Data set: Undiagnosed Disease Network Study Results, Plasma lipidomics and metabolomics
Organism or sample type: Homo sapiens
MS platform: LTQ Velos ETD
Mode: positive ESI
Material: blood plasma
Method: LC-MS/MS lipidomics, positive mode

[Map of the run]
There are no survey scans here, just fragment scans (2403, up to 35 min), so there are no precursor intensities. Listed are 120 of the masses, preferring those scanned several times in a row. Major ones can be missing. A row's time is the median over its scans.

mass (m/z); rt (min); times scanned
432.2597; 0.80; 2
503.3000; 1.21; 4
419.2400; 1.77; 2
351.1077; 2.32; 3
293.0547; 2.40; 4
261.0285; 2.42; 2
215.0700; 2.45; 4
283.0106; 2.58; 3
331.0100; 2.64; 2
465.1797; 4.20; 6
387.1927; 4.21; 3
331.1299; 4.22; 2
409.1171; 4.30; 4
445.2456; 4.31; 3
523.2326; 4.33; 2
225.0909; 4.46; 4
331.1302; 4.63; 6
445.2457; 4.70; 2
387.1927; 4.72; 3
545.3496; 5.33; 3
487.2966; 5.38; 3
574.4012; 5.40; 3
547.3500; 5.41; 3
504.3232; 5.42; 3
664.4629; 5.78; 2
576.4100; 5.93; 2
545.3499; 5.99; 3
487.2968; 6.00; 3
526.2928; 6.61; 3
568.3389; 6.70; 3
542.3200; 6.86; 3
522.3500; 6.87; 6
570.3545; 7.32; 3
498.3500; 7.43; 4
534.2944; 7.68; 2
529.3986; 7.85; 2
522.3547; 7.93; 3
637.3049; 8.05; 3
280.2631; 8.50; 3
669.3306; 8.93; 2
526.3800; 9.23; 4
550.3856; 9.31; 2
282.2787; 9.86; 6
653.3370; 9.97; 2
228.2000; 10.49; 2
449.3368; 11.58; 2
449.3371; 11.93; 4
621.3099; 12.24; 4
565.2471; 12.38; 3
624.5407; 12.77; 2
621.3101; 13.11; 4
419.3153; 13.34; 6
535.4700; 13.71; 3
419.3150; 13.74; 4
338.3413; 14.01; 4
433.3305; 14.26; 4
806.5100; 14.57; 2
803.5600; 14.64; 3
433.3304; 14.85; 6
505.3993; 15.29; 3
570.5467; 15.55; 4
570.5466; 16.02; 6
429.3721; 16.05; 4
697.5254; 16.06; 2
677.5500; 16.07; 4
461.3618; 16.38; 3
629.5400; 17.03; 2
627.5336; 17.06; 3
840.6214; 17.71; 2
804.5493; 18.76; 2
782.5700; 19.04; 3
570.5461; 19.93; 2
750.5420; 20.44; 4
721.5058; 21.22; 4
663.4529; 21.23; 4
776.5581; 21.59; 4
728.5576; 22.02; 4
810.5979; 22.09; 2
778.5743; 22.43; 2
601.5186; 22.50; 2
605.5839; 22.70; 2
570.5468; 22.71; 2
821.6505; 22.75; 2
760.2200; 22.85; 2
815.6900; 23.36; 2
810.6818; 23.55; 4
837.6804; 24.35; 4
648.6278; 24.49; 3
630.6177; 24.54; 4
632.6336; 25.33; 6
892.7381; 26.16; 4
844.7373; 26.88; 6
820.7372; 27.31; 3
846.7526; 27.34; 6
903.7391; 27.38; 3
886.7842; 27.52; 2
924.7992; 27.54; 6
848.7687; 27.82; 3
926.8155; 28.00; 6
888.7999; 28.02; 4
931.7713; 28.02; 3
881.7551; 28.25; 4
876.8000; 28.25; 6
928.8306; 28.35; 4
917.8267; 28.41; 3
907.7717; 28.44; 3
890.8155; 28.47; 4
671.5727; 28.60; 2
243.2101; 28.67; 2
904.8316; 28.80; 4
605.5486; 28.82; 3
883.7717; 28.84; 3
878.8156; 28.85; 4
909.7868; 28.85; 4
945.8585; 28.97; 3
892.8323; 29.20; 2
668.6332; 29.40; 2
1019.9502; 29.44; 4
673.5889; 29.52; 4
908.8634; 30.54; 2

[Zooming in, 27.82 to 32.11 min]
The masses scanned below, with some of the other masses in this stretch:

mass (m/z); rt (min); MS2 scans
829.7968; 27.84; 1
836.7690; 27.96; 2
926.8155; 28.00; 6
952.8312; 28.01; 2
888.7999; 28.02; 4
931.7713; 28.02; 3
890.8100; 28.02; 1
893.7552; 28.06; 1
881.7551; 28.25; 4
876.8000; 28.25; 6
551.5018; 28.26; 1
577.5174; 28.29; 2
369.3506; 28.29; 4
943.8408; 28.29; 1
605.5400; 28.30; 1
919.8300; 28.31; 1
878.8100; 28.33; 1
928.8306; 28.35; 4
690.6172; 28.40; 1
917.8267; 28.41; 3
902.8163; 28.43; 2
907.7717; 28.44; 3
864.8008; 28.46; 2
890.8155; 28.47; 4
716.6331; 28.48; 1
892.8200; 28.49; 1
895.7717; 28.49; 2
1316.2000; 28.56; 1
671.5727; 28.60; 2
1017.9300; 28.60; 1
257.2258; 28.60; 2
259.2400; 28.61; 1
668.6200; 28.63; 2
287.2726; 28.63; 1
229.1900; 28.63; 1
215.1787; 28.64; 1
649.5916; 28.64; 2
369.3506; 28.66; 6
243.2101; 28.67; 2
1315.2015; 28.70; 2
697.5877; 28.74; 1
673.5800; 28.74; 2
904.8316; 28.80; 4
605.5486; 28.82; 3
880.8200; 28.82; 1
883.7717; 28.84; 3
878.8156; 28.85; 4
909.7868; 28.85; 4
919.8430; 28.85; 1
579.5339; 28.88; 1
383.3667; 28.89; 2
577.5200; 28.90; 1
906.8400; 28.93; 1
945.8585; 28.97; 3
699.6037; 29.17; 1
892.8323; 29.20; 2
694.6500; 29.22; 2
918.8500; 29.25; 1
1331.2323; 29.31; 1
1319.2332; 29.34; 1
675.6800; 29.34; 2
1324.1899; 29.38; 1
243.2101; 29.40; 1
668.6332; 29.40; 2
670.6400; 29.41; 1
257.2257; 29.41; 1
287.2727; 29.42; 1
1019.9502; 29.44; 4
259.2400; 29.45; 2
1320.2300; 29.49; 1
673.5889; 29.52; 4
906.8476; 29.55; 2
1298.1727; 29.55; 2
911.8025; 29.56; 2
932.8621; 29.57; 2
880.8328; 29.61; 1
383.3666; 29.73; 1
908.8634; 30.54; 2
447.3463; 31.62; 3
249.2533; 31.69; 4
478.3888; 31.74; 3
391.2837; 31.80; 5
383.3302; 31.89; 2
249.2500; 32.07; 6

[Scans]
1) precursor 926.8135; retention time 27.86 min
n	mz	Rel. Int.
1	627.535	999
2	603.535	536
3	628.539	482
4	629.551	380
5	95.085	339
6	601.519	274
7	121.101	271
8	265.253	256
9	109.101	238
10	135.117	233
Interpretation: [M+NH4]+ of TG 56:5, C59H104O6 (rule-based lipid annotation).
Peak assignments:
m/z 629.551 C41H73O4+
m/z 627.535 C41H71O4+
m/z 603.535 C39H71O4+
m/z 601.519 C39H69O4+
m/z 265.253 C18H33O+
m/z 135.117 C10H15+
m/z 121.101 C9H13+
m/z 109.101 C8H13+
m/z 95.085 C7H11+

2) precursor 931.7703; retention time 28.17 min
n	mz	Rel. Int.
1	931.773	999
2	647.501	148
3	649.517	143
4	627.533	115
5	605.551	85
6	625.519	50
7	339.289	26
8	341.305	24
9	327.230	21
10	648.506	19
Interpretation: This mass peaks at the same time as that of scan 1, and together they fit one molecule, C59H104O6, as [M+NH4]+ there and [M+Na]+ here. The ion is then C59H104NaO6+.
Peak assignments:
m/z 931.773 C59H104NaO6+ (precursor)
m/z 647.501 C41H68NaO4+
m/z 605.551 C39H73O4+
m/z 341.305 C21H41O3+
m/z 339.289 C21H39O3+
m/z 327.230 C20H32NaO2+

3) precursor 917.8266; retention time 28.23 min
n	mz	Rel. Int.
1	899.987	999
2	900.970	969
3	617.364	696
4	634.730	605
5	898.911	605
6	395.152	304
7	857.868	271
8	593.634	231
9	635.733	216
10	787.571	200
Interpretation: Best ion formula, uncertain: C57H109N2O6+. A better scan would help confirm this. Much of the strong signal is not assigned to this ion.

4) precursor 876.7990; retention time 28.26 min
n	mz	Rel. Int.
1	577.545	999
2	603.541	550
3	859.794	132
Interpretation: Best ion formula, uncertain: C55H106NO6+. (p = 0.83) Likely class: Glycerolipids.

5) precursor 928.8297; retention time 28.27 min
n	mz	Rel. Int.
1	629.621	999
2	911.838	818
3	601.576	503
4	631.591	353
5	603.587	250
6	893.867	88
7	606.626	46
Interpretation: Best ion formula, uncertain: C59H110NO6+. A better scan would help confirm this. (p = 0.79).
Peak assignments:
m/z 631.591 C41H77NO3+•
m/z 629.621 C43H81O2+
m/z 601.576 C37H77O5+

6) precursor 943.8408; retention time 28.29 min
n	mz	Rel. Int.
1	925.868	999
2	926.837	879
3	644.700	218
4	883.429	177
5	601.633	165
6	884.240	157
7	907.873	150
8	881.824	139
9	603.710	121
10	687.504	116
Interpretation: Best ion formula, uncertain: C59H111N2O6+. This ion alone may not settle the call.

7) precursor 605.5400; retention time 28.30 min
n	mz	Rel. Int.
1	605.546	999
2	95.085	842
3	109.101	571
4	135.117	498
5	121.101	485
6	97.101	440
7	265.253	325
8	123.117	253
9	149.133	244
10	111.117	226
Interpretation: Candidate ion formulas, none certain: C41H69N2O+, score 0.20. By mass alone: 149.133 C11H17+, 135.117 C10H15+, 123.117 C9H15+, 121.101 C9H13+, 111.117 C8H15+, 109.101 C8H13+, 97.101 C7H13+, 95.085 C7H11+.

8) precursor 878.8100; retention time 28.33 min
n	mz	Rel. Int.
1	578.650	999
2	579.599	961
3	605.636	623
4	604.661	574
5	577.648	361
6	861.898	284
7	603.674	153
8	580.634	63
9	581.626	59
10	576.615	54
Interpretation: Best ion formula, uncertain: C55H106NO6+. The selected precursor is its M+2 isotope peak.

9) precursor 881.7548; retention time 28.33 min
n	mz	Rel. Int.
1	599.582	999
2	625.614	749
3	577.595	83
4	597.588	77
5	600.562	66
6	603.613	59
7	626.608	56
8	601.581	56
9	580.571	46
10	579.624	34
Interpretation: Ion formula C55H102NaO6+; adduct and structure open. A better scan would help confirm this.

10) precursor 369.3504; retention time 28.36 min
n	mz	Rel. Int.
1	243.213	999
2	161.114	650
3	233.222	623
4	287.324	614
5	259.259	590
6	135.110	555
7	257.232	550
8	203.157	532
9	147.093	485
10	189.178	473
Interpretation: Ion formula C27H45+; adduct and structure open. A better scan would help confirm this. Much of the strong signal is not assigned to this ion.

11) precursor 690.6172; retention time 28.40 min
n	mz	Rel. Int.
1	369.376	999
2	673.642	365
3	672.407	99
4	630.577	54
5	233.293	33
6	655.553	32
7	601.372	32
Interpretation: Best ion formula, uncertain: C47H80NO2+. A better scan would help confirm this.

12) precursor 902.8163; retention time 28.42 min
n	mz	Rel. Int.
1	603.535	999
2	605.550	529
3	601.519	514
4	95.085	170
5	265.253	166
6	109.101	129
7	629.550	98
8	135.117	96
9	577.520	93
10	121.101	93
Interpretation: Lipid: TG 54:3 (C57H104O6, [M+NH4]+). Sum composition; the individual chains are not resolved.
Peak assignments:
m/z 629.550 C41H73O4+
m/z 605.550 C39H73O4+
m/z 603.535 C39H71O4+
m/z 601.519 C39H69O4+
m/z 577.520 C37H69O4+
m/z 265.253 C18H33O+
m/z 135.117 C10H15+
m/z 121.101 C9H13+
m/z 109.101 C8H13+
m/z 95.085 C7H11+

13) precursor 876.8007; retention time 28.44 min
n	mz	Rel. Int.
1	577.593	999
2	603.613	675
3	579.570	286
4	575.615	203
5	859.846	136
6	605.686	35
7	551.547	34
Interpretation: Best ion formula, uncertain: C55H106NO6+.
Peak assignments:
m/z 579.570 C38H75O3+
m/z 577.593 C39H77O2+

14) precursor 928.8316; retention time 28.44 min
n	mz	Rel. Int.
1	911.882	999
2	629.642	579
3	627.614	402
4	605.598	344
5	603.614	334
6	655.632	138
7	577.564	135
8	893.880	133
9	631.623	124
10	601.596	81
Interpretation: Best ion formula, uncertain: C59H110NO6+.

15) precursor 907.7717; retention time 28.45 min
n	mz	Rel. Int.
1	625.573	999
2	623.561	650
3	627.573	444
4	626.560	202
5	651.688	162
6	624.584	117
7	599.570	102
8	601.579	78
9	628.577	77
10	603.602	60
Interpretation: Appears at about the same time as scan 12, and the two masses fit one molecule, C57H104O6, as [M+NH4]+ there and [M+Na]+ here. The ion is then C57H104NaO6+.
Peak assignments:
m/z 627.573 C42H75O3+
m/z 624.584 C43H76O2+•

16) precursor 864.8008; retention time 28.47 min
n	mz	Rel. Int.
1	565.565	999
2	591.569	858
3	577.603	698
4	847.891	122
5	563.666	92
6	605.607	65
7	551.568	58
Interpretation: Best ion formula, uncertain: C54H106NO6+.

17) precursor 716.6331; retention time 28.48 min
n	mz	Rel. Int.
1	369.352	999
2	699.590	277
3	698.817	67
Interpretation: CE 22:5, C49H78O2, [M+NH4]+; cholesteryl ester by its class-specific fragments.
Peak assignments:
m/z 369.352 C27H45+

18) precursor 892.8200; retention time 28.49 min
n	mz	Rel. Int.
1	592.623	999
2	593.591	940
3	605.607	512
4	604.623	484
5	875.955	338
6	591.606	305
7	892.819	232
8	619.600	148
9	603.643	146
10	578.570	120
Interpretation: Best ion formula, uncertain: C56H108NO6+. The selected precursor is its M+2 isotope peak.

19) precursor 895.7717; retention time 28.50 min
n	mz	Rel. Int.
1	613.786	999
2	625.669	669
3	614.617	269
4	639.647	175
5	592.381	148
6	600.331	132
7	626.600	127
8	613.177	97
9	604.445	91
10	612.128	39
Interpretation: Ion formula C56H104NaO6+; adduct and structure open. A better scan would help confirm this.

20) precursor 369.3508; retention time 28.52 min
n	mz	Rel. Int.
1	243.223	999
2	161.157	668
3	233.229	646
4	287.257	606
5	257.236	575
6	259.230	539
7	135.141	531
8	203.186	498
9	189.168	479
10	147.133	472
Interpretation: Best ion formula, uncertain: C27H45+. A better scan would help confirm this. Much of the strong signal is not assigned to this ion.

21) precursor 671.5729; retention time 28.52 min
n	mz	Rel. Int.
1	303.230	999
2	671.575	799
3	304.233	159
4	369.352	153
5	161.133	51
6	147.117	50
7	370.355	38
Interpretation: A weak lead: CE 18:2, C45H76O2, [M+Na]+. (p = 0.57).
Peak assignments:
m/z 671.575 C45H76NaO2+ (precursor)
m/z 369.352 C27H45+
m/z 303.230 C18H32NaO2+
m/z 161.133 C12H17+
m/z 147.117 C11H15+

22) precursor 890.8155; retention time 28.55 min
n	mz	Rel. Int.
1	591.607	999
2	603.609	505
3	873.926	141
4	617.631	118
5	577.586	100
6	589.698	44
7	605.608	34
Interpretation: Best ion formula, uncertain: C56H108NO6+.
Peak assignments:
m/z 603.609 C41H79O2+
m/z 591.607 C40H79O2+

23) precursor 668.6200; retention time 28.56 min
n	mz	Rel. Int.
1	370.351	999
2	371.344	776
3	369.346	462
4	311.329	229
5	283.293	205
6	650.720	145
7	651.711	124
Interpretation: Best ion formula, uncertain: C41H82NO5+. A better scan would help confirm this.

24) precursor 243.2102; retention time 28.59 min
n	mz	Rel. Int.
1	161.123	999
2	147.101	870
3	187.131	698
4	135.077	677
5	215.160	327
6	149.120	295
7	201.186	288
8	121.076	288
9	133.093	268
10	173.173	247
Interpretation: Ion formula C18H27+; adduct and structure open. A better scan would help confirm this. Much of the strong signal is not assigned to this ion.

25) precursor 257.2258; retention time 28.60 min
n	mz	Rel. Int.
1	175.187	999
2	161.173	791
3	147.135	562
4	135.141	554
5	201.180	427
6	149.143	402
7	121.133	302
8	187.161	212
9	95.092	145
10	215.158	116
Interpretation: Ion formula C19H29+; adduct and structure open. A better scan would help confirm this. Much of the strong signal is not assigned to this ion.

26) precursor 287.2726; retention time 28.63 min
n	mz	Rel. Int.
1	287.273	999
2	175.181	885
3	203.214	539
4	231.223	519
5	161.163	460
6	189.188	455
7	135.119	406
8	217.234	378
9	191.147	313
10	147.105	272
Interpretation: Ion formula C21H35+; adduct and structure open. A better scan would help confirm this. Much of the strong signal is not assigned to this ion.

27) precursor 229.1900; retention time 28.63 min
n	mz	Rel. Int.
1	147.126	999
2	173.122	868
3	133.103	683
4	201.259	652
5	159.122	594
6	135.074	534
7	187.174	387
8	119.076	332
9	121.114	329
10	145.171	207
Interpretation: By mass alone: 145.171 C8H21N2+.

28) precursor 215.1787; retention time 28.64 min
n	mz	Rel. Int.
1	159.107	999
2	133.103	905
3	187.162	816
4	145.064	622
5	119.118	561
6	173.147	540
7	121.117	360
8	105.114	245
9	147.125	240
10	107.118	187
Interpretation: Not annotated.

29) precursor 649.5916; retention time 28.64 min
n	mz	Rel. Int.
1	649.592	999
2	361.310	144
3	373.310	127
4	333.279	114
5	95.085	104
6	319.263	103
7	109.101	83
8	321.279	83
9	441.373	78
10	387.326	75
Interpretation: Comes out with scan 21, and the two masses fit one molecule, C45H76O2, as [M+Na]+ there and [M+H]+ here. A weak lead: CE 18:2, C45H76O2, [M+H]+. (p = 0.51).
Peak assignments:
m/z 649.592 C45H77O2+ (precursor)
m/z 441.373 C30H49O2+
m/z 387.326 C26H43O2+
m/z 373.310 C25H41O2+
m/z 361.310 C24H41O2+
m/z 333.279 C22H37O2+
m/z 321.279 C21H37O2+
m/z 319.263 C21H35O2+
m/z 109.101 C8H13+
m/z 95.085 C7H11+

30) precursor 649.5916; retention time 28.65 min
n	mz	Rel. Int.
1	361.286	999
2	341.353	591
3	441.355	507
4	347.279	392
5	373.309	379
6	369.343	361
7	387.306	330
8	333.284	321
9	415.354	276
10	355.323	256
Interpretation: Appears at about the same time as scan 21, and together they fit one molecule, C45H76O2, as [M+Na]+ there and [M+H]+ here. That would make the ion C45H77O2+.

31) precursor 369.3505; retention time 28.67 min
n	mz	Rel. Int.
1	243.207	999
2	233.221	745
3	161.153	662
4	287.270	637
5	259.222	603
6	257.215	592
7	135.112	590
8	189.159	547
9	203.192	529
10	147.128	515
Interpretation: Ion formula C27H45+; adduct and structure open. A better scan would help confirm this. Much of the strong signal is not assigned to this ion.

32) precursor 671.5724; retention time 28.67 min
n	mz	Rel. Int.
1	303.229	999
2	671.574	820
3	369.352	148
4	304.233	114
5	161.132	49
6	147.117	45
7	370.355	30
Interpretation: A weak lead: CE 18:2, C45H76O2, [M+Na]+. (p = 0.57).
Peak assignments:
m/z 671.574 C45H76NaO2+ (precursor)
m/z 369.352 C27H45+
m/z 303.229 C18H32NaO2+
m/z 161.132 C12H17+
m/z 147.117 C11H15+

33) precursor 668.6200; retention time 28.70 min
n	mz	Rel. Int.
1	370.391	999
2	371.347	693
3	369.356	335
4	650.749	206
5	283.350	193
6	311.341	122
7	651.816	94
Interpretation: Best ion formula, uncertain: C41H82NO5+. A better scan would help confirm this.

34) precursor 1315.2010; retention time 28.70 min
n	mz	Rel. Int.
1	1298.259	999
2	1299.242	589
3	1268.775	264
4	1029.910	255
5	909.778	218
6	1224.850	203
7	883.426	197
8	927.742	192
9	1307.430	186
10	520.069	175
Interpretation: Ion formula C90H156NO4+; adduct and structure open. This ion alone may not settle the call. Much of the strong signal is not assigned to this ion.

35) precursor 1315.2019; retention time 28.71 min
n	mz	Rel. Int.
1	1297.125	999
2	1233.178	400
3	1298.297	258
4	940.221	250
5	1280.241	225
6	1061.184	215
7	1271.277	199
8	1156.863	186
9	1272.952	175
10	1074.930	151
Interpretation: Ion formula C90H156NO4+; adduct and structure open. This ion alone may not settle the call.

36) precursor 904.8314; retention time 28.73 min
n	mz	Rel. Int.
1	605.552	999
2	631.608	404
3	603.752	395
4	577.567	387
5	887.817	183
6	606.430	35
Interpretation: Likely formula C57H106O6 ([M+NH4]+, ion C57H110NO6+).

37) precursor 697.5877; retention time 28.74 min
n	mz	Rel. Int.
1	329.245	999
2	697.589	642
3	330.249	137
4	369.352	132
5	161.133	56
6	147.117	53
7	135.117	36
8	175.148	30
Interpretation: Likely formula C47H78O2 ([M+Na]+, ion C47H78NaO2+). (p = 0.94). Likely class: Steroids and steroid derivatives.
Peak assignments:
m/z 697.589 C47H78NaO2+ (precursor)
m/z 369.352 C27H45+
m/z 329.245 C20H34NaO2+
m/z 161.133 C12H17+
m/z 147.117 C11H15+

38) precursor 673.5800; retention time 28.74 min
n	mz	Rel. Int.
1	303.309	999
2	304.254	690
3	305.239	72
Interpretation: Best ion formula, uncertain: C45H76NaO2+. The selected precursor is its M+2 isotope peak.

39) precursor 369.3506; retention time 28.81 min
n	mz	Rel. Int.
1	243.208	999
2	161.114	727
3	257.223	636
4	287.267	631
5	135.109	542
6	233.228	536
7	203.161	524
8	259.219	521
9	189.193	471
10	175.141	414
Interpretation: Best ion formula, uncertain: C27H45+. A better scan would help confirm this. Much of the strong signal is not assigned to this ion.

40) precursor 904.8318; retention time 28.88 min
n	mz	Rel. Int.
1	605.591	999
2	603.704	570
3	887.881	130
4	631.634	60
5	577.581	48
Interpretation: Best ion formula, uncertain: C57H110NO6+.

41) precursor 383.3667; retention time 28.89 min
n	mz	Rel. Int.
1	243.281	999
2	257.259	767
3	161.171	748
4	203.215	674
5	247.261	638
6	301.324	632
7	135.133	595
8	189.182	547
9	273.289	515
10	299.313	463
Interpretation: Ion formula C28H47+; adduct and structure open. A better scan would help confirm this. Much of the strong signal is not assigned to this ion.

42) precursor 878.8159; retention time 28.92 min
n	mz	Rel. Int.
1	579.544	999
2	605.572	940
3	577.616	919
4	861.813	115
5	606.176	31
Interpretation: Best ion formula, uncertain: C55H108NO6+. (p = 0.76)

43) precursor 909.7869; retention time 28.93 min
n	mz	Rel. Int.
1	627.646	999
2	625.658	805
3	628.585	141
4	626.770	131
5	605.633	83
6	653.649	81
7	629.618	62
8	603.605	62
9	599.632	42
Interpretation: Comes out with scan 36, and the two masses fit one molecule, C57H106O6, as [M+NH4]+ there and [M+Na]+ here. The ion is then C57H106NaO6+.

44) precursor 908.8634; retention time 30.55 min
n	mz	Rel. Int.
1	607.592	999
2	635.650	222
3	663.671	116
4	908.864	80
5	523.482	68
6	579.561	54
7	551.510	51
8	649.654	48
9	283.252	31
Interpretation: Ion formula C57H114NO6+; adduct and structure open. (p = 1.00) Likely class: Glycerolipids.

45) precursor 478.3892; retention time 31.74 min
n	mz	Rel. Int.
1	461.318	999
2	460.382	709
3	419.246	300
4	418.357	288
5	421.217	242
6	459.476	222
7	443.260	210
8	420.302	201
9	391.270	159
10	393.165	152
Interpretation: Best ion formula, uncertain: C29H52NO4+. A better scan would help confirm this.

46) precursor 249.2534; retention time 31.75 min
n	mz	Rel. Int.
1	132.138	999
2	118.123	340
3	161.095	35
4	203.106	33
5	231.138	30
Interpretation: By mass alone: 132.138 C7H18NO+, 118.123 C6H16NO+.

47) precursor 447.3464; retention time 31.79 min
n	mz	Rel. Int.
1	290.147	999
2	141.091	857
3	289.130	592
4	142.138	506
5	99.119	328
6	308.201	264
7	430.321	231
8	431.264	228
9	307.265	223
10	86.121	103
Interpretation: Best ion formula, uncertain: C28H47O4+. Much of the strong signal is not assigned to this ion.

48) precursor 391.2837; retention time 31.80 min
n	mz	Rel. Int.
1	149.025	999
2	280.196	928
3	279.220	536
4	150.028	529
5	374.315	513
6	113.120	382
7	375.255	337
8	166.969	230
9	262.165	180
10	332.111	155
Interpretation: Best ion formula, uncertain: C24H39O4+. Much of the strong signal is not assigned to this ion.

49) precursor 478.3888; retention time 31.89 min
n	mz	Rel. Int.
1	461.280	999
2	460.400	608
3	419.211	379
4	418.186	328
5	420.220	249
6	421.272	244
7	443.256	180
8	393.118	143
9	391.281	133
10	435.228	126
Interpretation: Best ion formula, uncertain: C29H52NO4+. A better scan would help confirm this.

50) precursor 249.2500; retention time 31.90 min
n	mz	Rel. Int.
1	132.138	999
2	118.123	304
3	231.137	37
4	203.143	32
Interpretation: Unknown.

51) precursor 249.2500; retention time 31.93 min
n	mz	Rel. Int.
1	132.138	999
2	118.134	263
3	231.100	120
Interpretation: Unknown.

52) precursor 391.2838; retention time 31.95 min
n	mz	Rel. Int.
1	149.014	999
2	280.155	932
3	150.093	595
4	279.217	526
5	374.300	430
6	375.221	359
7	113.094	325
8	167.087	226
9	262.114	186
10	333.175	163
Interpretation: Ion formula C24H39O4+; adduct and structure open. A better scan would help confirm this. Much of the strong signal is not assigned to this ion.

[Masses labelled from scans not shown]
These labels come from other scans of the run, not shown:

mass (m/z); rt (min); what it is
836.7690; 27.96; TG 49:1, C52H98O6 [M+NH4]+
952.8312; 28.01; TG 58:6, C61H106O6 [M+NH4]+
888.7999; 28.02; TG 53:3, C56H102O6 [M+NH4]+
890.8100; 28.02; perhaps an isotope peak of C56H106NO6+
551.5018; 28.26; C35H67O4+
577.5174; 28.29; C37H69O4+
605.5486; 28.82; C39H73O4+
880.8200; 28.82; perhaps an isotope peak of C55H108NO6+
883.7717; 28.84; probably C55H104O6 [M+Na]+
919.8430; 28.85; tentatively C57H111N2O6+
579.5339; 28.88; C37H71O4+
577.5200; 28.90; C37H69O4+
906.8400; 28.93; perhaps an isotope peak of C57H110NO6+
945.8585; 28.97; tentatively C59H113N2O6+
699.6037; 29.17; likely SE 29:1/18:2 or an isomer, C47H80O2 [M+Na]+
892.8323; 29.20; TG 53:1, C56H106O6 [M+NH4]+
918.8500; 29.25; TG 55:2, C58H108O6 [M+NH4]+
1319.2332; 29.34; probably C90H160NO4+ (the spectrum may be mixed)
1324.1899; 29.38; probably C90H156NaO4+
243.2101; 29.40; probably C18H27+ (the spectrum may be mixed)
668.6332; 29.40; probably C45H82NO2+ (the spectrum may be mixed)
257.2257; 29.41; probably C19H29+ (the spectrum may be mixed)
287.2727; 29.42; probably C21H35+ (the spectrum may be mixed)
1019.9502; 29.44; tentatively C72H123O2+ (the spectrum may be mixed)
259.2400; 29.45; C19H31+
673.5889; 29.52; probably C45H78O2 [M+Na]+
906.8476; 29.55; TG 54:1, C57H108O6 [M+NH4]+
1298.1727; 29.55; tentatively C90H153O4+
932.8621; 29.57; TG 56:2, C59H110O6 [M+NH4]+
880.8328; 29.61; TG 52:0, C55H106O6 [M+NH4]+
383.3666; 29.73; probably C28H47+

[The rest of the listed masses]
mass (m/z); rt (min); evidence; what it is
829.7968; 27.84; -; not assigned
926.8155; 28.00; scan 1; TG 56:5, C59H104O6 [M+NH4]+
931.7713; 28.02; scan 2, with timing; probably [M+Na]+ of the molecule that gives 926.8155 (TG 56:5)
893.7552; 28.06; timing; probably [M+Na]+ of the molecule that gives 888.7999 (TG 53:3)
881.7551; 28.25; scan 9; probably C55H102NaO6+
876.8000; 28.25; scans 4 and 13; tentatively C55H106NO6+
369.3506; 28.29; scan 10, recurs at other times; probably C27H45+ (the spectrum may be mixed) (perhaps background, or a peak's tail)
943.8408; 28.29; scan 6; tentatively C59H111N2O6+
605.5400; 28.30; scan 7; not assigned
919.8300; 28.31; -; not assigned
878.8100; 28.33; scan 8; perhaps an isotope peak of C55H106NO6+
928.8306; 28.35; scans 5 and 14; tentatively C59H110NO6+
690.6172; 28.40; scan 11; tentatively C47H80NO2+
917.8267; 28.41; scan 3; tentatively C57H109N2O6+ (the spectrum may be mixed)
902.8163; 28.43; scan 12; TG 54:3, C57H104O6 [M+NH4]+
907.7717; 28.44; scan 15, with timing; probably [M+Na]+ of the molecule that gives 902.8163 (TG 54:3)
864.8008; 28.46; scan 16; tentatively C54H106NO6+
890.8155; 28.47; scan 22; tentatively C56H108NO6+
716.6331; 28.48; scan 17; CE 22:5, C49H78O2 [M+NH4]+
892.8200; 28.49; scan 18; perhaps an isotope peak of C56H108NO6+
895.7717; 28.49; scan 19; probably C56H104NaO6+
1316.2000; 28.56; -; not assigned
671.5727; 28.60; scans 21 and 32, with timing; probably [M+Na]+ of the molecule that gives 649.5916 (tentatively CE 18:2)
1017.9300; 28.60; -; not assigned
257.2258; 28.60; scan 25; probably C19H29+ (the spectrum may be mixed)
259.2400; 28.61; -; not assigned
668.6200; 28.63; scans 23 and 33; tentatively C41H82NO5+
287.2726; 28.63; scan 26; probably C21H35+ (the spectrum may be mixed)
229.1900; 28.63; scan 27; not assigned
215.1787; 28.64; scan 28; not assigned
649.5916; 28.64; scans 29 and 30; tentatively CE 18:2, C45H76O2 [M+H]+
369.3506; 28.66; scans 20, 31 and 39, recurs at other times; tentatively C27H45+ (the spectrum may be mixed) (perhaps background, or a peak's tail)
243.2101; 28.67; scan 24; probably C18H27+ (the spectrum may be mixed)
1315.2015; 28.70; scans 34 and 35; probably C90H156NO4+ (the spectrum may be mixed)
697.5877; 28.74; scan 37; probably C47H78O2 [M+Na]+
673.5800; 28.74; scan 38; perhaps an isotope peak of C45H76NaO2+
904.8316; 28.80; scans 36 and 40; probably C57H106O6 [M+NH4]+
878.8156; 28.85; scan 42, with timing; probably [M+NH4]+ of the molecule that gives 883.7717 (C55H104O6)
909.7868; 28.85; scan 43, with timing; probably [M+Na]+ of the molecule that gives 904.8316 (C57H106O6)
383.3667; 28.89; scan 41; probably C28H47+ (the spectrum may be mixed)
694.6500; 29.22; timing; probably [M+NH4]+ of the molecule that gives 699.6037 (likely SE 29:1/18:2 or an isomer)
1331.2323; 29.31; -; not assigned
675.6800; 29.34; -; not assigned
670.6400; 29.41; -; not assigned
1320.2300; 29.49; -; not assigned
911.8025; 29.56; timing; probably [M+Na]+ of the molecule that gives 906.8476 (TG 54:1)
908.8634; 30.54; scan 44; C57H114NO6+
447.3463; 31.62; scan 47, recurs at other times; tentatively C28H47O4+ (the spectrum may be mixed) (perhaps background, or a peak's tail)
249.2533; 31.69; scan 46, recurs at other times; not assigned (perhaps background, or a peak's tail)
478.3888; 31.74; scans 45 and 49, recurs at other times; tentatively C29H52NO4+ (perhaps background, or a peak's tail)
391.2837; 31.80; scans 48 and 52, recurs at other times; tentatively C24H39O4+ (the spectrum may be mixed) (perhaps background, or a peak's tail)
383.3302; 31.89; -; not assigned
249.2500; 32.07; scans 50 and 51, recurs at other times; not assigned (perhaps background, or a peak's tail)

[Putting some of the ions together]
- At 28.00 min, 2 masses probably come from one molecule, TG 56:5 (C59H104O6): 926.8155 [M+NH4]+ and 931.7713 [M+Na]+.
- At 28.02 min, 2 masses probably come from one molecule, TG 53:3 (C56H102O6): 888.7999 [M+NH4]+ and 893.7552 [M+Na]+.
- At 28.43 min, 2 masses probably come from one molecule, TG 54:3 (C57H104O6): 902.8163 [M+NH4]+ and 907.7717 [M+Na]+.
- At 28.64 min, 2 masses probably come from one molecule, tentatively CE 18:2 (C45H76O2): 649.5916 [M+H]+ and 671.5727 [M+Na]+.
- At 28.80 min, 2 masses probably come from one molecule, C57H106O6: 904.8316 [M+NH4]+ and 909.7868 [M+Na]+.
- At 28.84 min, 2 masses probably come from one molecule, C55H104O6: 883.7717 [M+Na]+ and 878.8156 [M+NH4]+.
- At 29.17 min, 2 masses probably come from one molecule, likely SE 29:1/18:2 or an isomer (C47H80O2): 699.6037 [M+Na]+ and 694.6500 [M+NH4]+.
- At 29.55 min, 2 masses probably come from one molecule, TG 54:1 (C57H108O6): 906.8476 [M+NH4]+ and 911.8025 [M+Na]+.